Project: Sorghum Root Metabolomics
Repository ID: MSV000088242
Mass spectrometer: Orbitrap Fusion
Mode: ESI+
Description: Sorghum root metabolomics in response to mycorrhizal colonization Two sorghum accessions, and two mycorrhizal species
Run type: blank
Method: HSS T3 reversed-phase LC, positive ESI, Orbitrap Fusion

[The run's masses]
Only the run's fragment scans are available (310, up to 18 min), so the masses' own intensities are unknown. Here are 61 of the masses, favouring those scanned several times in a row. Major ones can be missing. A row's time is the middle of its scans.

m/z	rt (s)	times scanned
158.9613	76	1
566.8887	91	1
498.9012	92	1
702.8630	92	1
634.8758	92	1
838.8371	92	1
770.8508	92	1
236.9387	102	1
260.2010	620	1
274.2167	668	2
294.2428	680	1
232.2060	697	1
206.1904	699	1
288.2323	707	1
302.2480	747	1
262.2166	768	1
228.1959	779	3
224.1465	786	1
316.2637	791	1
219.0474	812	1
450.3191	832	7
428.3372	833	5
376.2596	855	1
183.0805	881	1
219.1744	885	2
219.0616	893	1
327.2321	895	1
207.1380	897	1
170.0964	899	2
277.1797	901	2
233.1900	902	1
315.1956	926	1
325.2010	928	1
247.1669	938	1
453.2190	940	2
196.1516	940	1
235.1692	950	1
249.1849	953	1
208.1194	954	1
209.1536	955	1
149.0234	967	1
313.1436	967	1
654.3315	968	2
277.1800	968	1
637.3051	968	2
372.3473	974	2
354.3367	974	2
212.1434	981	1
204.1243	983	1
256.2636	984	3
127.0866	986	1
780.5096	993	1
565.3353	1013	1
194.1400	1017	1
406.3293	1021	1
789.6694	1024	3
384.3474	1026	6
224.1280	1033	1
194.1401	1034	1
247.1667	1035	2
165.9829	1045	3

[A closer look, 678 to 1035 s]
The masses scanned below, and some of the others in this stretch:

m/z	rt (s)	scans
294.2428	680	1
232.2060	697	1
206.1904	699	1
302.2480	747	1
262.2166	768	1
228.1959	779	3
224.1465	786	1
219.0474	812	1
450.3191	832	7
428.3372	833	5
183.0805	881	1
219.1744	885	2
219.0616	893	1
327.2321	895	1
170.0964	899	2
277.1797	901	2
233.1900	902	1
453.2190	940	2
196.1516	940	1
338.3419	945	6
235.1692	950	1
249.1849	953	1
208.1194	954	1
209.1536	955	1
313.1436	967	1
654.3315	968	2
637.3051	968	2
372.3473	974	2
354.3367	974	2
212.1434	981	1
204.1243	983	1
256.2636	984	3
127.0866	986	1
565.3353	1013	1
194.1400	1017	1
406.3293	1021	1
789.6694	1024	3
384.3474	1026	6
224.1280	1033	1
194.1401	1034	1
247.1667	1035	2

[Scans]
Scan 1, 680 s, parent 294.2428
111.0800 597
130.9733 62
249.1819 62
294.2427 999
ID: Ion formula C18H32NO2+; adduct and structure open. (p = 0.96).
Peaks:
  m/z 111.0800 C7H11O+
  m/z 294.2427 C18H32NO2+ (precursor)

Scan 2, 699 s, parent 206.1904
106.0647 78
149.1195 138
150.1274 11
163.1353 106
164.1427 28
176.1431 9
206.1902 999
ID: Likely formula C14H23N ([M+H]+, ion C14H24N+). (p = 0.99).
Peaks:
  m/z 106.0647 C7H8N+
  m/z 149.1195 C10H15N+•
  m/z 150.1274 C10H16N+ (loss of C4H8)
  m/z 163.1353 C11H17N+•
  m/z 164.1427 C11H18N+ (loss of C3H6)
  m/z 176.1431 C12H18N+ (loss of C2H6)
  m/z 206.1902 C14H24N+ (precursor)

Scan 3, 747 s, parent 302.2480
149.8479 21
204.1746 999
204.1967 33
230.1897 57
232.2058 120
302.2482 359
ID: Ion formula C20H32NO+; adduct and structure open. (p = 1.00).
Peaks:
  m/z 204.1746 C14H22N+ (loss of C6H10O)
  m/z 230.1897 C16H24N+ (loss of C4H8O)
  m/z 232.2058 C16H26N+ (loss of C4H6O)
  m/z 302.2482 C20H32NO+ (precursor)

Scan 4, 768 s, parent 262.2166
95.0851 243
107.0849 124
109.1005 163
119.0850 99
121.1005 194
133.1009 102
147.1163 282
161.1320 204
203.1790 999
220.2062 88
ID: Ion formula C17H28NO+; adduct and structure open. (p = 0.98).
Peaks:
  m/z 95.0851 C7H11+
  m/z 107.0849 C8H11+
  m/z 109.1005 C8H13+
  m/z 119.0850 C9H11+
  m/z 121.1005 C9H13+
  m/z 133.1009 C10H13+
  m/z 147.1163 C11H15+
  m/z 161.1320 C12H17+
  m/z 203.1790 C15H23+ (loss of C2H5NO)
  m/z 220.2062 C15H26N+ (loss of C2H2O)

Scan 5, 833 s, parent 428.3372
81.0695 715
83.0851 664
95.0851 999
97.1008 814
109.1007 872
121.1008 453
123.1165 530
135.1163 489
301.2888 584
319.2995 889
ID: Ion formula C24H46NO5+; adduct and structure open. (p = 0.96).
Peaks:
  m/z 81.0695 C6H9+
  m/z 83.0851 C6H11+
  m/z 95.0851 C7H11+
  m/z 97.1008 C7H13+
  m/z 109.1007 C8H13+
  m/z 121.1008 C9H13+
  m/z 123.1165 C9H15+
  m/z 135.1163 C10H15+
  m/z 301.2888 C22H37+

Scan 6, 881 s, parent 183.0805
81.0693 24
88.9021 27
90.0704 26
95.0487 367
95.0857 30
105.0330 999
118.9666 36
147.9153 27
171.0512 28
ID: Ion formula C13H11O+; adduct and structure open. (p = 1.00). Likely class: Benzene and substituted derivatives.
Peaks:
  m/z 95.0487 C6H7O+ (loss of C7H4)
  m/z 105.0330 C7H5O+ (loss of C6H6)

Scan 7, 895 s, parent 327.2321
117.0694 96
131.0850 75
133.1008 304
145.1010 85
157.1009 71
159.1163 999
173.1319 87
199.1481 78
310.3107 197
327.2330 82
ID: Likely formula C22H30O2 ([M+H]+, ion C22H31O2+). (p = 0.73). Likely class: Prenol lipids.
Chance of each structure for C22H30O2 [M+H]+:
  0.32 CC(C)c1ccc2c(c1)CCC1C(C)(C=CC(=O)O)CCCC21C
  0.17 C=Cc1cc2c(cc1C(C)C)CCC1C(C)(C(=O)O)CCCC21C
  0.51 none of these
Peaks:
  m/z 117.0694 C9H9+
  m/z 131.0850 C10H11+
  m/z 133.1008 C10H13+
  m/z 145.1010 C11H13+
  m/z 157.1009 C12H13+
  m/z 159.1163 C12H15+
  m/z 173.1319 C13H17+
  m/z 199.1481 C15H19+
  m/z 327.2330 C22H31O2+ (precursor)

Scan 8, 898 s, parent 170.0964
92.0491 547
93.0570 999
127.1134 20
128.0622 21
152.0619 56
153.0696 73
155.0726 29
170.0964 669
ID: Putatively Diphenylamine (C12H11N, [M+H]+): c1ccc(Nc2ccccc2)cc1. Compound class: Benzenoids / Benzene and substituted derivatives.
Peaks:
  m/z 92.0491 C6H6N+ (piece *Nc1ccccc1)
  m/z 93.0570 C6H7N+•
  m/z 153.0696 C12H9+ (loss of NH3)
  m/z 170.0964 C12H12N+ (precursor)

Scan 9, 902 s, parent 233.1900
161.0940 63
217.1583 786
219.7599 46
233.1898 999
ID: Ion formula C16H25O+; adduct and structure open. (p = 0.97).
Peaks:
  m/z 217.1583 C15H21O+ (loss of CH4)
  m/z 233.1898 C16H25O+ (precursor)

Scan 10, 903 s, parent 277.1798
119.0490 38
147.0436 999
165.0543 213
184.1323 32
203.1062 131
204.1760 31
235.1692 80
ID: Likely formula C17H24O3 ([M+H]+, ion C17H25O3+). (p = 0.99). Likely class: Cinnamic acids and derivatives.
Chance of each structure for C17H24O3 [M+H]+:
  0.48 3,5-Di-tert-butyl-4-hydroxycinnamic acid, (E)-, CC(C)(C)c1cc(C=CC(=O)O)cc(C(C)(C)C)c1O
  0.06 butyl 3-(4-butoxyphenyl)prop-2-enoate, CCCCOC(=O)C=Cc1ccc(OCCCC)cc1
  0.46 none of these
Peaks:
  m/z 147.0436 C9H7O2+
  m/z 165.0543 C9H9O3+
  m/z 203.1062 C13H15O2+ (loss of C4H10O)
  m/z 235.1692 C15H23O2+ (loss of C2H2O)

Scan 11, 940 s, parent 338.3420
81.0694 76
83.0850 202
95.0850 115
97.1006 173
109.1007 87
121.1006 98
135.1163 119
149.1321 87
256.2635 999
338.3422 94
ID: Likely formula C22H43NO ([M+H]+, ion C22H44NO+). (p = 0.91). Likely class: Fatty Acyls. This scan alone may not settle the call.
Peaks:
  m/z 81.0694 C6H9+
  m/z 83.0850 C6H11+
  m/z 95.0850 C7H11+
  m/z 97.1006 C7H13+
  m/z 109.1007 C8H13+
  m/z 121.1006 C9H13+
  m/z 135.1163 C10H15+
  m/z 149.1321 C11H17+
  m/z 256.2635 C16H34NO+ (loss of C6H10)
  m/z 338.3422 C22H44NO+ (precursor)

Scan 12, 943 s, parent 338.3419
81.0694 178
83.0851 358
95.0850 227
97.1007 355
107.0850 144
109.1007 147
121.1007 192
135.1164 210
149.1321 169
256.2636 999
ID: Likely formula C22H43NO ([M+H]+, ion C22H44NO+). (p = 0.75).
Peaks:
  m/z 81.0694 C6H9+
  m/z 83.0851 C6H11+
  m/z 95.0850 C7H11+
  m/z 97.1007 C7H13+
  m/z 107.0850 C8H11+
  m/z 109.1007 C8H13+
  m/z 121.1007 C9H13+
  m/z 135.1164 C10H15+
  m/z 149.1321 C11H17+
  m/z 256.2636 C16H34NO+ (loss of C6H10)

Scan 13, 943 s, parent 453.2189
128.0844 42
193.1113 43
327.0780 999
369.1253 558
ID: [M+H]+ of C27H33O4P; best candidate, uncertain: Tris(4-isopropylphenyl) phosphate, CC(C)c1ccc(OP(=O)(Oc2ccc(C(C)C)cc2)Oc2ccc(C(C)C)cc2)cc1.

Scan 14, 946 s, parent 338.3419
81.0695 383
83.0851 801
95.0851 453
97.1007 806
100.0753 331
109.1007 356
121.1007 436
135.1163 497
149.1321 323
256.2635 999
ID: Likely formula C22H43NO ([M+H]+, ion C22H44NO+). (p = 0.74).
Peaks:
  m/z 81.0695 C6H9+
  m/z 83.0851 C6H11+
  m/z 95.0851 C7H11+
  m/z 97.1007 C7H13+
  m/z 100.0753 C5H10NO+
  m/z 109.1007 C8H13+
  m/z 121.1007 C9H13+
  m/z 135.1163 C10H15+
  m/z 149.1321 C11H17+
  m/z 256.2635 C16H34NO+ (loss of C6H10)

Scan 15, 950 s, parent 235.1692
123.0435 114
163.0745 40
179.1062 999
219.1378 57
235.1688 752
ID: 3,5-Ditert-butyl-4-hydroxybenzaldehyde, CC(C)(C)c1cc(C=O)cc(C(C)(C)C)c1O; C15H22O2, [M+H]+. No standard was run. (p = 0.90).
Chance of each structure for C15H22O2 [M+H]+:
  0.90 3,5-Ditert-butyl-4-hydroxybenzaldehyde, CC(C)(C)c1cc(C=O)cc(C(C)(C)C)c1O
  0.05 3,5-Di-tert-butylsalicylaldehyde, CC(C)(C)c1cc(C=O)c(O)c(C(C)(C)C)c1
  0.05 none of these
Peaks:
  m/z 123.0435 C7H7O2+
  m/z 163.0745 C10H11O2+ (loss of C5H12)
  m/z 179.1062 C11H15O2+ (piece *c1cc(C=O)cc(C(C)(C)C)c1O)
  m/z 219.1378 C14H19O2+ (loss of CH4)
  m/z 235.1688 C15H23O2+ (precursor)

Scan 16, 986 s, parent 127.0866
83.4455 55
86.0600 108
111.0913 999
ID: Likely formula C6H10N2O ([M+H]+, ion C6H11N2O+).

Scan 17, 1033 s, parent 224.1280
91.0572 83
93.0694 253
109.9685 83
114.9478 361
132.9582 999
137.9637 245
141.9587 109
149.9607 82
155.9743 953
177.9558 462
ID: Tentative composition C12H18NO3+. Much of the strong signal is not assigned to this ion.

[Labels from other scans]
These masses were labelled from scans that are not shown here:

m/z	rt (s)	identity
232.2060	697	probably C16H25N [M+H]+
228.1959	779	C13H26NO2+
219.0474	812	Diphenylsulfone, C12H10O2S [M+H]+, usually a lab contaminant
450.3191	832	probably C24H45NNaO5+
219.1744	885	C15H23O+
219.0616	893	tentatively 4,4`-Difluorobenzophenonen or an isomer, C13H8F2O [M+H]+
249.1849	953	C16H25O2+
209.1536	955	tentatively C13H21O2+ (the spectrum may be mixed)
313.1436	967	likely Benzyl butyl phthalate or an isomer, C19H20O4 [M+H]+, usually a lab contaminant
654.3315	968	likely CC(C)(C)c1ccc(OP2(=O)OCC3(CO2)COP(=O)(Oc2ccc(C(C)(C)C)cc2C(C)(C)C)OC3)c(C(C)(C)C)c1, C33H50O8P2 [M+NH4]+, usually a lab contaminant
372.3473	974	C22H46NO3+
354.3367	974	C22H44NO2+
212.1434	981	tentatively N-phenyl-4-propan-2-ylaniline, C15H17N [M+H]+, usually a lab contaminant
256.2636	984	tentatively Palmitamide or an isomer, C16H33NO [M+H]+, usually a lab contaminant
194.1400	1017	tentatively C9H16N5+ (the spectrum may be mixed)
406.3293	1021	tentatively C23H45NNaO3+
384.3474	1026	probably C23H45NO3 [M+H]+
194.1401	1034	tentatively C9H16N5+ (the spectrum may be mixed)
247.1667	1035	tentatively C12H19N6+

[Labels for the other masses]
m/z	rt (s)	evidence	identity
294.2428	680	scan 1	C18H32NO2+
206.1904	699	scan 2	probably C14H23N [M+H]+
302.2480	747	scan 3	C20H32NO+
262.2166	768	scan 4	C17H28NO+
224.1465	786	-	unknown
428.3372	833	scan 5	C24H46NO5+
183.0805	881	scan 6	C13H11O+
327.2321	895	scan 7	probably C22H30O2 [M+H]+
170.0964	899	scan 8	putatively Diphenylamine, C12H11N [M+H]+
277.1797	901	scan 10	probably C17H24O3 [M+H]+
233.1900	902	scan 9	C16H25O+
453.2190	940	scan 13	tentatively Tris(4-isopropylphenyl) phosphate, C27H33O4P [M+H]+, usually a lab contaminant
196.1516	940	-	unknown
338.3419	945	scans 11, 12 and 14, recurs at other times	probably C22H43NO [M+H]+ (perhaps background, or a peak's tail)
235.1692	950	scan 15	3,5-Ditert-butyl-4-hydroxybenzaldehyde, C15H22O2 [M+H]+, usually a lab contaminant
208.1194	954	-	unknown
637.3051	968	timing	probably [M+H]+ of the molecule that gives 654.3315 (C33H50O8P2), usually a lab contaminant
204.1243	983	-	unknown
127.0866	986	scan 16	probably C6H10N2O [M+H]+
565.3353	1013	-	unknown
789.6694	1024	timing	probably [2M+Na]+ of the molecule that gives 384.3474 (C23H45NO3)
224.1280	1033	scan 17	tentatively C12H18NO3+ (the spectrum may be mixed)

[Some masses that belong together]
- At 968 s, 2 masses probably come from one molecule, likely CC(C)(C)c1ccc(OP2(=O)OCC3(CO2)COP(=O)(Oc2ccc(C(C)(C)C)cc2C(C)(C)C)OC3)c(C(C)(C)C)c1 (C33H50O8P2), usually a lab contaminant: 654.3315 [M+NH4]+ and 637.3051 [M+H]+.
- At 1026 s, 2 masses probably come from one molecule, C23H45NO3: 384.3474 [M+H]+ and 789.6694 [2M+Na]+.